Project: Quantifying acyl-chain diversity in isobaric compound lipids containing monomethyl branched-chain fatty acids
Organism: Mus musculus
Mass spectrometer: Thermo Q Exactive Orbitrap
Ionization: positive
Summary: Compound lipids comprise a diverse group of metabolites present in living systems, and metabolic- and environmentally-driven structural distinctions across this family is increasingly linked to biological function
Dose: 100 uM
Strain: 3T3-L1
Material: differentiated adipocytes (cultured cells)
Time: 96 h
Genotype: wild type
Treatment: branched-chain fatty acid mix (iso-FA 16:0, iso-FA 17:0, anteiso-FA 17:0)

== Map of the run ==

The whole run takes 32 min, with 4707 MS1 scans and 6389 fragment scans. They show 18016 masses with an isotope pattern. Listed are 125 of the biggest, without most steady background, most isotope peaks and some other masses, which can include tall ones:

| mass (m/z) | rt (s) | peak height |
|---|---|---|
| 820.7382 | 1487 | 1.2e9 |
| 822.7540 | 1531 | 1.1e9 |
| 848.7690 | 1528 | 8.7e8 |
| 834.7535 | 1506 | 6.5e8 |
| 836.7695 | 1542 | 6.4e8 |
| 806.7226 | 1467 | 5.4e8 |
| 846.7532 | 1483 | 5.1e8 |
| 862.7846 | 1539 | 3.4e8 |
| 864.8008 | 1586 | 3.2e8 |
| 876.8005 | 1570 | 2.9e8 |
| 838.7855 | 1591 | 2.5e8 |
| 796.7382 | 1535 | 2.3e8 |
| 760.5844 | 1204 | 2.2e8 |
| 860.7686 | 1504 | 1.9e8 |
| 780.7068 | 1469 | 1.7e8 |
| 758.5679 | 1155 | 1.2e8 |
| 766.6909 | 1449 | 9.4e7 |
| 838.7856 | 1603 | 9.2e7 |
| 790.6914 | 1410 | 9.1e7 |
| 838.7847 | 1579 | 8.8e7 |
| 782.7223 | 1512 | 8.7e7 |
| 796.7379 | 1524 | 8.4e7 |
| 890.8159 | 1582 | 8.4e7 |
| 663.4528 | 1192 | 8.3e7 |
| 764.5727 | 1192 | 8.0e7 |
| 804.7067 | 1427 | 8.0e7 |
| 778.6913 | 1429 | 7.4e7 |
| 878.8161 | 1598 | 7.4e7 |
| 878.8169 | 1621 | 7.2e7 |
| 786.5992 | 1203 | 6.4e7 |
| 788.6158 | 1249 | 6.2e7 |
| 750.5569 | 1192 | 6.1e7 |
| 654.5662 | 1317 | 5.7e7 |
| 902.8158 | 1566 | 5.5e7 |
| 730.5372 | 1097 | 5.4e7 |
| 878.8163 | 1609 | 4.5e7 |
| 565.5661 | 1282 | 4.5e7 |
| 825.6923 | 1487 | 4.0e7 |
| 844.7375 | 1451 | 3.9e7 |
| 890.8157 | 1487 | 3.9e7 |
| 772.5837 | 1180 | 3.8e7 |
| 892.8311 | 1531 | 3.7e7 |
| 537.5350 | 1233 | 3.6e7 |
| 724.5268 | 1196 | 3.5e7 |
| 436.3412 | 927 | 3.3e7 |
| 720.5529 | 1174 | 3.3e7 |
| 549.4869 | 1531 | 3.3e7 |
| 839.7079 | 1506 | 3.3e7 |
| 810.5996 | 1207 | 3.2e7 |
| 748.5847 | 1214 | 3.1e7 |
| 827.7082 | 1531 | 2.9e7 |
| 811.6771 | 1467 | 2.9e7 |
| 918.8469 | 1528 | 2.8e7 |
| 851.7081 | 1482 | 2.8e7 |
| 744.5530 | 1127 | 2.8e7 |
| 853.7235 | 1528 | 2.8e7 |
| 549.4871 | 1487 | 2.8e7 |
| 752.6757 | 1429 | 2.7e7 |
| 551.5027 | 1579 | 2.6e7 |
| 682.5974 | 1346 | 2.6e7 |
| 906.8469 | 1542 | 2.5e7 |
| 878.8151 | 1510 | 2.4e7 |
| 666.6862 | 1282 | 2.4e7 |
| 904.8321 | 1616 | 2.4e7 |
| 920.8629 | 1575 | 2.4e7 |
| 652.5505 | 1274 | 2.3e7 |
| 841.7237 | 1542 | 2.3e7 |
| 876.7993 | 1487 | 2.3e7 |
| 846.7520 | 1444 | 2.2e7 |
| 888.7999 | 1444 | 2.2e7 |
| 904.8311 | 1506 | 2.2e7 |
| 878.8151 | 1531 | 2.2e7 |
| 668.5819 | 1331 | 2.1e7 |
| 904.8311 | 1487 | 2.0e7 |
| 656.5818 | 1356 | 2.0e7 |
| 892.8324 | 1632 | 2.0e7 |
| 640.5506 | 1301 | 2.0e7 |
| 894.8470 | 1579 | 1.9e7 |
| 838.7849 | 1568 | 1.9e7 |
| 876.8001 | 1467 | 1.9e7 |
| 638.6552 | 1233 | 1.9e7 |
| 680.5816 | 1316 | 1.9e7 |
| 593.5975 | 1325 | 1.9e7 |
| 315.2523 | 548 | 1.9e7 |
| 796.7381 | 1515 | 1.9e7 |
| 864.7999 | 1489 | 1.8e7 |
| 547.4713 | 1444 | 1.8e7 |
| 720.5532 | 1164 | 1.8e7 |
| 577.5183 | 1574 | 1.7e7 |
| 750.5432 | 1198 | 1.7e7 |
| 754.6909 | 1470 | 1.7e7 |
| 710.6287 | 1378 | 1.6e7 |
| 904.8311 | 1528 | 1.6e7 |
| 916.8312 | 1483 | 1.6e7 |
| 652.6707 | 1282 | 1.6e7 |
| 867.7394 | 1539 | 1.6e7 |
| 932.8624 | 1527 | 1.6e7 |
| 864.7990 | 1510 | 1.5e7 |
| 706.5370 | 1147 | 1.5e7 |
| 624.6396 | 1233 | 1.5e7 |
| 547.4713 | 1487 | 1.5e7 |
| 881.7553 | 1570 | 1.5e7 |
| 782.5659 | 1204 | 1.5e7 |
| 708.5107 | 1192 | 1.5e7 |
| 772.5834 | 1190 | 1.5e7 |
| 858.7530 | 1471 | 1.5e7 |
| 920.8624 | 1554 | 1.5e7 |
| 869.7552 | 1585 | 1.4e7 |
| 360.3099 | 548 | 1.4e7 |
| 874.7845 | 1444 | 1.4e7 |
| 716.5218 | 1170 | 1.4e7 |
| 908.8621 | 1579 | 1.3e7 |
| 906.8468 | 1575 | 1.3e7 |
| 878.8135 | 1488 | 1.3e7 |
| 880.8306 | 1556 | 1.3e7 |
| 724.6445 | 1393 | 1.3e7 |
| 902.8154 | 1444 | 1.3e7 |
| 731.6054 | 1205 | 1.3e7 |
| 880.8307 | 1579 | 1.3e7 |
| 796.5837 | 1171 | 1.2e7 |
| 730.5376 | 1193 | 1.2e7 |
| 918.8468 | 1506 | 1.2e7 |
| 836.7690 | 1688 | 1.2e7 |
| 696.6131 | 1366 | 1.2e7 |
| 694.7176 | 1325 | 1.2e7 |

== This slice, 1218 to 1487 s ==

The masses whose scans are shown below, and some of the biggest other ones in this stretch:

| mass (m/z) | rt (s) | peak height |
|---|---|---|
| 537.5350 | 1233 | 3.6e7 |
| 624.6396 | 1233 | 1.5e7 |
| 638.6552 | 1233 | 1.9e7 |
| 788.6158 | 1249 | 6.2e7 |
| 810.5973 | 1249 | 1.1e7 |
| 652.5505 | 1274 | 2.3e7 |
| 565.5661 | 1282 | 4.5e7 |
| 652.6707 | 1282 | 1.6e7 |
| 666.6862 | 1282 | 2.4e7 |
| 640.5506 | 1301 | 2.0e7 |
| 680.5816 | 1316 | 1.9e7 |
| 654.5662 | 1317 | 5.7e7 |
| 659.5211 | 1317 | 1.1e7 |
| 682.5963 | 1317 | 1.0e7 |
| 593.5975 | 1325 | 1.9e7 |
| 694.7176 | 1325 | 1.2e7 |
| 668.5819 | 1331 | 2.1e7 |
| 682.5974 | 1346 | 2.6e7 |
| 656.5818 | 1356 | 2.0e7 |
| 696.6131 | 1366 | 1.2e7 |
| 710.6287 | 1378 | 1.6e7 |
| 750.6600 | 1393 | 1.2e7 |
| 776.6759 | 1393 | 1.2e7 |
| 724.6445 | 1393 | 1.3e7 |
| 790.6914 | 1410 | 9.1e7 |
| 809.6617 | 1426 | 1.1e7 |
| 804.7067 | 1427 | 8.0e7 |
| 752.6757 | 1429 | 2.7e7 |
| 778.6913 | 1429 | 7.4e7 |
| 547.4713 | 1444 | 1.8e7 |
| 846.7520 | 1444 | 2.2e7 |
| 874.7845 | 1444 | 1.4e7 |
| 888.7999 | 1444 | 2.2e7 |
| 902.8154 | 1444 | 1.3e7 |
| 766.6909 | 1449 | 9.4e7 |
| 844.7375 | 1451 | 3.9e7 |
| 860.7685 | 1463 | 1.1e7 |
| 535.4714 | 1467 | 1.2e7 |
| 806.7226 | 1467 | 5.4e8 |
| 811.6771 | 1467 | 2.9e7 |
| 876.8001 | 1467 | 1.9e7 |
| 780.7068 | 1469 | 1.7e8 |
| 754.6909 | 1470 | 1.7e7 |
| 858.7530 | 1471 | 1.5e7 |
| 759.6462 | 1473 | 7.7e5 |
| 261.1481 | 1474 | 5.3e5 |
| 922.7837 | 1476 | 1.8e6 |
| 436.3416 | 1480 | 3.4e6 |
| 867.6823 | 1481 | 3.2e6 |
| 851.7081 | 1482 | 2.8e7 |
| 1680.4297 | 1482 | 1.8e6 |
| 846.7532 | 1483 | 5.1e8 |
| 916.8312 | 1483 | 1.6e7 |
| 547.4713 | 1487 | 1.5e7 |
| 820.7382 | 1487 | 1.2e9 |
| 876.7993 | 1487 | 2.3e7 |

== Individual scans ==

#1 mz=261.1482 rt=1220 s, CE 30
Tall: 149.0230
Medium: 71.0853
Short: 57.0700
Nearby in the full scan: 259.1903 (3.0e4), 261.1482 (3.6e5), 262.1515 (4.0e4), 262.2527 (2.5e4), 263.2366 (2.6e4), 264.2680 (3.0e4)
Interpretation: Composition C16H21O3+; not identified further. Estimated probability 1.00. Likely class: Benzene and substituted derivatives.
Peak assignments: 57.0700 = C4H9+; 71.0853 = C5H11+; 149.0230 = C8H5O3+

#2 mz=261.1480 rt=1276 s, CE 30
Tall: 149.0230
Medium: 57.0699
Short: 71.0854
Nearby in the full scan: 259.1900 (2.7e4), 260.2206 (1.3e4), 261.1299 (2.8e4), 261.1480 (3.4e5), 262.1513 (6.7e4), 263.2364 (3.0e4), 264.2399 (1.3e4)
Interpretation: Composition C16H21O3+; not identified further. Estimated probability 1.00.
Peak assignments: 57.0699 = C4H9+; 71.0854 = C5H11+; 149.0230 = C8H5O3+

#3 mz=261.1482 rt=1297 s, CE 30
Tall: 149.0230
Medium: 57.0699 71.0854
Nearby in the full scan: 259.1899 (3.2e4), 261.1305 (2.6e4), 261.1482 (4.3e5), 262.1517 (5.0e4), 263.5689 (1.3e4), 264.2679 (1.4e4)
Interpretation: Composition C16H21O3+; not identified further. Estimated probability 1.00.
Peak assignments: 57.0699 = C4H9+; 71.0854 = C5H11+; 149.0230 = C8H5O3+

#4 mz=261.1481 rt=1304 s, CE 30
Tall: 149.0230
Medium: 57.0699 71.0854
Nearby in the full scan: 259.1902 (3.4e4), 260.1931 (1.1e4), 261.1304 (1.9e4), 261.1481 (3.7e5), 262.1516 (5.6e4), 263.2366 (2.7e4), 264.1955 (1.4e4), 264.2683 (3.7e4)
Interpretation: Composition C16H21O3+; not identified further. Estimated probability 1.00.
Peak assignments: 57.0699 = C4H9+; 71.0854 = C5H11+; 149.0230 = C8H5O3+

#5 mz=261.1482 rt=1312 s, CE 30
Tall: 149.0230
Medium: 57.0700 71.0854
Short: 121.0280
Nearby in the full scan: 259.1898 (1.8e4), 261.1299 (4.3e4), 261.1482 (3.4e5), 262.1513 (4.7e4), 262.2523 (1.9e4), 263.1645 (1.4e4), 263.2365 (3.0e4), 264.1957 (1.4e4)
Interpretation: Composition C16H21O3+; not identified further. Estimated probability 1.00. Likely class: Benzene and substituted derivatives.
Peak assignments: 57.0700 = C4H9+; 71.0854 = C5H11+; 121.0280 = C7H5O2+; 149.0230 = C8H5O3+

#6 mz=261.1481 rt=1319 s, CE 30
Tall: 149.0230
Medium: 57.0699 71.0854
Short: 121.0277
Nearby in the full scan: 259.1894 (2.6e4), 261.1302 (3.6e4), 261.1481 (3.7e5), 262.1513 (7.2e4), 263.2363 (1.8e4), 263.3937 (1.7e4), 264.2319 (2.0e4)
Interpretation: Composition C16H21O3+; not identified further. Estimated probability 1.00. Likely class: Benzene and substituted derivatives.
Peak assignments: 57.0699 = C4H9+; 71.0854 = C5H11+; 121.0277 = C7H5O2+; 149.0230 = C8H5O3+

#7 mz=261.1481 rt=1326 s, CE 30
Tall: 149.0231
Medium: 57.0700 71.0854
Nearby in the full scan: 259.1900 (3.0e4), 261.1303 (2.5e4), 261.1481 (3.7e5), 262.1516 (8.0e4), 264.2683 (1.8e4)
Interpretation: Composition C16H21O3+; not identified further. Estimated probability 1.00. Likely class: Benzene and substituted derivatives.
Peak assignments: 57.0700 = C4H9+; 71.0854 = C5H11+; 149.0231 = C8H5O3+

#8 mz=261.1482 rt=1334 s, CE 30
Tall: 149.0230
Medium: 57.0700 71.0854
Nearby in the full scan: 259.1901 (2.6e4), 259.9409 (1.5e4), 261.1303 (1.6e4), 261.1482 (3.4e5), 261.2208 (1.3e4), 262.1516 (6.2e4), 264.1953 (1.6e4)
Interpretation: Composition C16H21O3+; not identified further. Estimated probability 1.00.
Peak assignments: 57.0700 = C4H9+; 71.0854 = C5H11+; 149.0230 = C8H5O3+

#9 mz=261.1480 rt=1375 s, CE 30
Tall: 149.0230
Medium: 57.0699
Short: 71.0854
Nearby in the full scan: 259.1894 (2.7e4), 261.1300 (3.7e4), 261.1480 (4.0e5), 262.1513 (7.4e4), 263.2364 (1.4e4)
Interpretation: Composition C16H21O3+; not identified further. Estimated probability 1.00.
Peak assignments: 57.0699 = C4H9+; 71.0854 = C5H11+; 149.0230 = C8H5O3+

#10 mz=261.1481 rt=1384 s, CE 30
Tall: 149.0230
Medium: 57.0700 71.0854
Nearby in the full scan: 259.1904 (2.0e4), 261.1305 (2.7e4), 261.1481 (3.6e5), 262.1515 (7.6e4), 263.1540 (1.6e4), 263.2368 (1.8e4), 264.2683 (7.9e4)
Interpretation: Composition C16H21O3+; not identified further. Estimated probability 1.00. Likely class: Benzene and substituted derivatives.
Peak assignments: 57.0700 = C4H9+; 71.0854 = C5H11+; 149.0230 = C8H5O3+

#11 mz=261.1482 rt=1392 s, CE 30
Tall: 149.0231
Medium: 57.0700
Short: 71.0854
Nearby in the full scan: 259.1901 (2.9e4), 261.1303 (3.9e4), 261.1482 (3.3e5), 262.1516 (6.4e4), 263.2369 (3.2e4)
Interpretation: Composition C16H21O3+; not identified further. Estimated probability 1.00.
Peak assignments: 57.0700 = C4H9+; 71.0854 = C5H11+; 149.0231 = C8H5O3+

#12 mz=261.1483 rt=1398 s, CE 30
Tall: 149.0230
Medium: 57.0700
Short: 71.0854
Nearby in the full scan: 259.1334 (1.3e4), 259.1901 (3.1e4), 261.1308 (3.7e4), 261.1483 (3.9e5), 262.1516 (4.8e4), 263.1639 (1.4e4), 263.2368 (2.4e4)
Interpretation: Composition C16H21O3+; not identified further. Estimated probability 1.00.
Peak assignments: 57.0700 = C4H9+; 71.0854 = C5H11+; 149.0230 = C8H5O3+

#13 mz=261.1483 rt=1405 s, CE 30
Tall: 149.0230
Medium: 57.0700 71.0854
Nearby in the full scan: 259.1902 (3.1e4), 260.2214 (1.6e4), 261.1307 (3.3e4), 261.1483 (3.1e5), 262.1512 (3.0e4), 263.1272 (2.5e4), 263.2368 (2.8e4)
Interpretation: Composition C16H21O3+; not identified further. Estimated probability 1.00.
Peak assignments: 57.0700 = C4H9+; 71.0854 = C5H11+; 149.0230 = C8H5O3+

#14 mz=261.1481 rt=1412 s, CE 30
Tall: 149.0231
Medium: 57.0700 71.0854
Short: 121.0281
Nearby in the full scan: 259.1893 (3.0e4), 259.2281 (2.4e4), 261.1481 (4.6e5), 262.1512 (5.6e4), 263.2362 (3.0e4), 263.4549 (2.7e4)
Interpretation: Composition C16H21O3+; not identified further. Estimated probability 1.00.
Peak assignments: 57.0700 = C4H9+; 71.0854 = C5H11+; 121.0281 = C7H5O2+; 149.0231 = C8H5O3+

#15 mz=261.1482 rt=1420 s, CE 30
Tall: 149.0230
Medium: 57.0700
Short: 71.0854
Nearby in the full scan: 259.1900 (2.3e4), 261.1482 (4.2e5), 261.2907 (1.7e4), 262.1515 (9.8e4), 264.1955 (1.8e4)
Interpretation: Composition C16H21O3+; not identified further. Estimated probability 1.00.
Peak assignments: 57.0700 = C4H9+; 71.0854 = C5H11+; 149.0230 = C8H5O3+

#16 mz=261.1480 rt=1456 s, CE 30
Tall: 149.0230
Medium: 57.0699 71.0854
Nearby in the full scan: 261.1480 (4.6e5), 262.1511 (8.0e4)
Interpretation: Composition C16H21O3+; not identified further. Estimated probability 1.00.
Peak assignments: 57.0699 = C4H9+; 71.0854 = C5H11+; 149.0230 = C8H5O3+

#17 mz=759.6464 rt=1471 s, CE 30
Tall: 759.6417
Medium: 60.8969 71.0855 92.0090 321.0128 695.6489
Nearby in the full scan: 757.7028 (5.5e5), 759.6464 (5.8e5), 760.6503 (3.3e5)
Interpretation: Composition C46H88NaO6+; not identified further. Another ion of the same compound would help confirm this.

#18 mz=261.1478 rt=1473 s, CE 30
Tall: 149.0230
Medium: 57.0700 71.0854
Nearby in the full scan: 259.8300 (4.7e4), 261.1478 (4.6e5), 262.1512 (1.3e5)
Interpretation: Composition C16H21O3+; not identified further. Estimated probability 1.00.
Peak assignments: 57.0700 = C4H9+; 71.0854 = C5H11+; 149.0230 = C8H5O3+

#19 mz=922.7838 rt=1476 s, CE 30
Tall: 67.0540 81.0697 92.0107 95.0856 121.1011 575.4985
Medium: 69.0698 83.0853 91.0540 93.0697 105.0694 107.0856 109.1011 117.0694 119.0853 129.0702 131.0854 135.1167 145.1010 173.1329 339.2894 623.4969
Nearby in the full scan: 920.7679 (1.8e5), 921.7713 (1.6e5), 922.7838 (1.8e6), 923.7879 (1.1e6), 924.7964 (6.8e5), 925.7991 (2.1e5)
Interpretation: Best ion formula, uncertain: C59H104NO6+.
Peak assignments: 67.0540 = C5H7+; 69.0698 = C5H9+; 81.0697 = C6H9+; 83.0853 = C6H11+; 91.0540 = C7H7+; 93.0697 = C7H9+; 95.0856 = C7H11+; 105.0694 = C8H9+; 107.0856 = C8H11+; 109.1011 = C8H13+; 117.0694 = C9H9+; 119.0853 = C9H11+; 121.1011 = C9H13+; 129.0702 = C10H9+; 131.0854 = C10H11+; 135.1167 = C10H15+; 145.1010 = C11H13+; 173.1329 = C13H17+; 339.2894 = C21H39O3+

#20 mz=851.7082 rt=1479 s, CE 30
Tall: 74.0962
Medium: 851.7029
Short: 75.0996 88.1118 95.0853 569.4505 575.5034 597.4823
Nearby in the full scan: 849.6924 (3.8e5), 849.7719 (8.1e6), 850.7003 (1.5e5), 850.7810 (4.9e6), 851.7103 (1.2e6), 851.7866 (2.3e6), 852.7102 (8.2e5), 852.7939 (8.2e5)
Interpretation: Composition C53H96NaO6+; not identified further. Another ion of the same compound would help confirm this. Much of the strong signal is not assigned to this ion. The spectrum may be mixed.

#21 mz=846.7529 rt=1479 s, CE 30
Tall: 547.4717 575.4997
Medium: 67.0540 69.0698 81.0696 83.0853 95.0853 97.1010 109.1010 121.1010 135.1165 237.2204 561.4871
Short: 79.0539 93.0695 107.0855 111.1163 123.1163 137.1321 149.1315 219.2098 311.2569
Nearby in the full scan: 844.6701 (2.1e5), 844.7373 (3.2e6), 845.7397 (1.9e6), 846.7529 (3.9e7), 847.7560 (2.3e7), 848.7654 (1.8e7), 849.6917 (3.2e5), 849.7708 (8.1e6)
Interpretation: Appears at about the same time as scan 20, and the two masses fit one molecule, C53H96O6, as [M+Na]+ there and [M+NH4]+ here. Lipid: TG 50:3 (C53H96O6, [M+NH4]+).
Peak assignments: 67.0540 = C5H7+; 69.0698 = C5H9+; 79.0539 = C6H7+; 81.0696 = C6H9+; 83.0853 = C6H11+; 93.0695 = C7H9+; 95.0853 = C7H11+; 97.1010 = C7H13+; 107.0855 = C8H11+; 109.1010 = C8H13+; 111.1163 = C8H15+; 121.1010 = C9H13+; 123.1163 = C9H15+; 135.1165 = C10H15+; 137.1321 = C10H17+; 149.1315 = C11H17+; 219.2098 = C16H27+; 237.2204 = C16H29O+; 311.2569 = C19H35O3+; 547.4717 = C35H63O4+; 561.4871 = C36H65O4+

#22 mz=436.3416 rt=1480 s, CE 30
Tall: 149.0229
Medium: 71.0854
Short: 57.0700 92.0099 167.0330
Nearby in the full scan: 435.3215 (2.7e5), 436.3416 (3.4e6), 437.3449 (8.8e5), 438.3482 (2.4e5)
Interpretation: C26H46NO4+; most likely C26H42O4 as [M+NH4]+. No structure assigned. Estimated probability 0.92. Likely class: Benzene and substituted derivatives.
Peak assignments: 57.0700 = C4H9+; 71.0854 = C5H11+; 149.0229 = C8H5O3+; 167.0330 = C8H7O4+
Chance of each structure for C26H42O4 [M+NH4]+: Dinonyl phthalate, CCCCCCCCCOC(=O)c1ccccc1C(=O)OCCCCCCCCC 0.11; Octyl decyl phthalate, CCCCCCCCCCOC(=O)c1ccccc1C(=O)OCCCCCCCC 0.05; 1-O-heptyl 2-O-undecyl benzene-1,2-dicarboxylate, CCCCCCCCCCCOC(=O)c1ccccc1C(=O)OCCCCCCC 0.04; bis(2-ethylheptyl) benzene-1,2-dicarboxylate, CCCCCC(CC)COC(=O)c1ccccc1C(=O)OCC(CC)CCCCC 0.03; not listed 0.77

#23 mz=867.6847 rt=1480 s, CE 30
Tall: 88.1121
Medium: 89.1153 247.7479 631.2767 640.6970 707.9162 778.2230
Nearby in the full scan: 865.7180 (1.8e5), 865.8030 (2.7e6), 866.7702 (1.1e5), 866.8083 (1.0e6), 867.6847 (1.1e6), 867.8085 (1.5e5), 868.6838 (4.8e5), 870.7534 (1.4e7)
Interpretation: Comes out with scan 21, and together they fit one molecule, C53H96O6, as [M+NH4]+ there and [M+K]+ here. That would make the ion C53H96KO6+.

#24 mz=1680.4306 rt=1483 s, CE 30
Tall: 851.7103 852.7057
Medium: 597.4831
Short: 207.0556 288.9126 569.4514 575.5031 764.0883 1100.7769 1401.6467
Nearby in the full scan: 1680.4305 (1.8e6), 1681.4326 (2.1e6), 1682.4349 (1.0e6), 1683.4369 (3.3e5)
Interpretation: Appears at about the same time as scan 21, and the two masses fit one molecule, C53H96O6, as [M+NH4]+ there and [2M+Na]+ here. That would make the ion C106H192NaO12+.

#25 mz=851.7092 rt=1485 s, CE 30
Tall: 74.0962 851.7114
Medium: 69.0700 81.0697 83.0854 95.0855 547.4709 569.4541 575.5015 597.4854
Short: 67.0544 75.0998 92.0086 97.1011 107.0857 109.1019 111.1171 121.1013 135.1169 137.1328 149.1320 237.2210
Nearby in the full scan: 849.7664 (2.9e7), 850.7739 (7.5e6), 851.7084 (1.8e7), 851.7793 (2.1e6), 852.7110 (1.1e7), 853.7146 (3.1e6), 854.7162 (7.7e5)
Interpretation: Elutes with scan 21, and the two masses fit one molecule, C53H96O6, as [M+NH4]+ there and [M+Na]+ here. So this ion is probably C53H96NaO6+.
Peak assignments: 67.0544 = C5H7+; 69.0700 = C5H9+; 81.0697 = C6H9+; 83.0854 = C6H11+; 95.0855 = C7H11+; 97.1011 = C7H13+; 107.0857 = C8H11+; 109.1019 = C8H13+; 111.1171 = C8H15+; 121.1013 = C9H13+; 135.1169 = C10H15+; 137.1328 = C10H17+; 149.1320 = C11H17+; 237.2210 = C16H29O+; 547.4709 = C35H63O4+; 851.7114 = C53H96NaO6+ precursor

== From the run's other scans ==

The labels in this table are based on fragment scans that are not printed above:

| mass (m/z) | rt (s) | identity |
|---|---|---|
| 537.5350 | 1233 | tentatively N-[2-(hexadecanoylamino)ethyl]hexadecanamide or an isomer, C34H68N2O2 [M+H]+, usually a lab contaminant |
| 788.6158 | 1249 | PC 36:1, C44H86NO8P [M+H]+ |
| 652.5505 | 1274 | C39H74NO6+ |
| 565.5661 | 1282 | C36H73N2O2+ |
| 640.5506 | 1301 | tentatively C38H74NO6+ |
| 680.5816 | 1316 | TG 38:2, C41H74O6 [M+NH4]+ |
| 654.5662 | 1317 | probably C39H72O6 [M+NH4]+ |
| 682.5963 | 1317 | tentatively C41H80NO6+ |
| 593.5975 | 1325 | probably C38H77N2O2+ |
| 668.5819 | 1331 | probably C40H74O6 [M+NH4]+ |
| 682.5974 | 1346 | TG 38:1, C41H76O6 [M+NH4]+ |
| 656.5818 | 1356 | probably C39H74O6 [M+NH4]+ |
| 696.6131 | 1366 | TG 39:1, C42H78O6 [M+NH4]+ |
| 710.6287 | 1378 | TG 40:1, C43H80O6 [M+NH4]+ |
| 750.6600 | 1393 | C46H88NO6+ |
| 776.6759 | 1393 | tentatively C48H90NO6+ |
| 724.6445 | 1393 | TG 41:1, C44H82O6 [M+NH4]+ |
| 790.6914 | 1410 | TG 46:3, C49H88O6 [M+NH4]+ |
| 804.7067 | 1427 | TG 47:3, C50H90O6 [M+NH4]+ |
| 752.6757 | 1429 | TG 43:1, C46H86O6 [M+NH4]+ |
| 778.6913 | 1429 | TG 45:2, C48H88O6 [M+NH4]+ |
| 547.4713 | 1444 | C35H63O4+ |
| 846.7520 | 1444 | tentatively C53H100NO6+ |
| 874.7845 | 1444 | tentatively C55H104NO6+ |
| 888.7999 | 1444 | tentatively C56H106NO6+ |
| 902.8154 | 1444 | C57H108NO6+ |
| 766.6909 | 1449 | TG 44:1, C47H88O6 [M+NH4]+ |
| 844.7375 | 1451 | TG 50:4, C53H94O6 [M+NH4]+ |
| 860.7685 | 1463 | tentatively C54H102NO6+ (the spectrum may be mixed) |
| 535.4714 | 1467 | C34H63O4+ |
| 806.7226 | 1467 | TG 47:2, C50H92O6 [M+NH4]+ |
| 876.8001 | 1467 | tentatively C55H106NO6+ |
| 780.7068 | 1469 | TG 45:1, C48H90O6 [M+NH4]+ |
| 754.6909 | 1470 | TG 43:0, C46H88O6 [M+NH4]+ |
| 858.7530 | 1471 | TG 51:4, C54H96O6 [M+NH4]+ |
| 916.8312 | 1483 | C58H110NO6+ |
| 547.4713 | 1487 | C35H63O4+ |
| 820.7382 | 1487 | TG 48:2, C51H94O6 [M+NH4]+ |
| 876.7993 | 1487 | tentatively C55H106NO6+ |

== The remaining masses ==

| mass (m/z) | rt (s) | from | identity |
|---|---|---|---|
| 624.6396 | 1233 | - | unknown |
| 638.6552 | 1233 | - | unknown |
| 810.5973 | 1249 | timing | probably [M+Na]+ of the molecule that gives 788.6158 (PC 36:1) |
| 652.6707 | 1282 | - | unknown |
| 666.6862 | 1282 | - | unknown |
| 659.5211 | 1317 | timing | probably [M+Na]+ of the molecule that gives 654.5662 (C39H72O6) |
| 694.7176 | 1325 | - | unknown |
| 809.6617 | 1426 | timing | probably [M+Na]+ of the molecule that gives 804.7067 (TG 47:3) |
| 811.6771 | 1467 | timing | probably [M+Na]+ of the molecule that gives 806.7226 (TG 47:2) |
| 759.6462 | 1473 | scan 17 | probably C46H88NaO6+ |
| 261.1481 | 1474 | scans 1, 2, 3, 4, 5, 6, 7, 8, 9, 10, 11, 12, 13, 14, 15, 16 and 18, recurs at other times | C16H21O3+ (perhaps background, or a peak's tail) |
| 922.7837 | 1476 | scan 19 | tentatively C59H104NO6+ |
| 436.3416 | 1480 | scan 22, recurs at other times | probably C26H42O4 [M+NH4]+ (perhaps background, or a peak's tail) |
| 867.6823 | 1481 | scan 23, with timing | probably [M+K]+ of the molecule that gives 846.7532 (TG 50:3) |
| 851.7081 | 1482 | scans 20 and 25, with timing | probably [M+Na]+ of the molecule that gives 846.7532 (TG 50:3) |
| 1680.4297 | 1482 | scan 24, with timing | probably [2M+Na]+ of the molecule that gives 846.7532 (TG 50:3) |
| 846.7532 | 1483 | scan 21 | TG 50:3, C53H96O6 [M+NH4]+ |

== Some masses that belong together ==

- At 1249 s, 2 masses probably come from one molecule, PC 36:1 (C44H86NO8P): 788.6158 [M+H]+ and 810.5973 [M+Na]+.
- At 1317 s, 2 masses probably come from one molecule, C39H72O6: 654.5662 [M+NH4]+ and 659.5211 [M+Na]+.
- At 1427 s, 2 masses probably come from one molecule, TG 47:3 (C50H90O6): 804.7067 [M+NH4]+ and 809.6617 [M+Na]+.
- At 1467 s, 2 masses probably come from one molecule, TG 47:2 (C50H92O6): 806.7226 [M+NH4]+ and 811.6771 [M+Na]+.
- At 1483 s, 4 masses probably come from one molecule, TG 50:3 (C53H96O6): 846.7532 [M+NH4]+, 851.7081 [M+Na]+, 867.6823 [M+K]+ and 1680.4297 [2M+Na]+.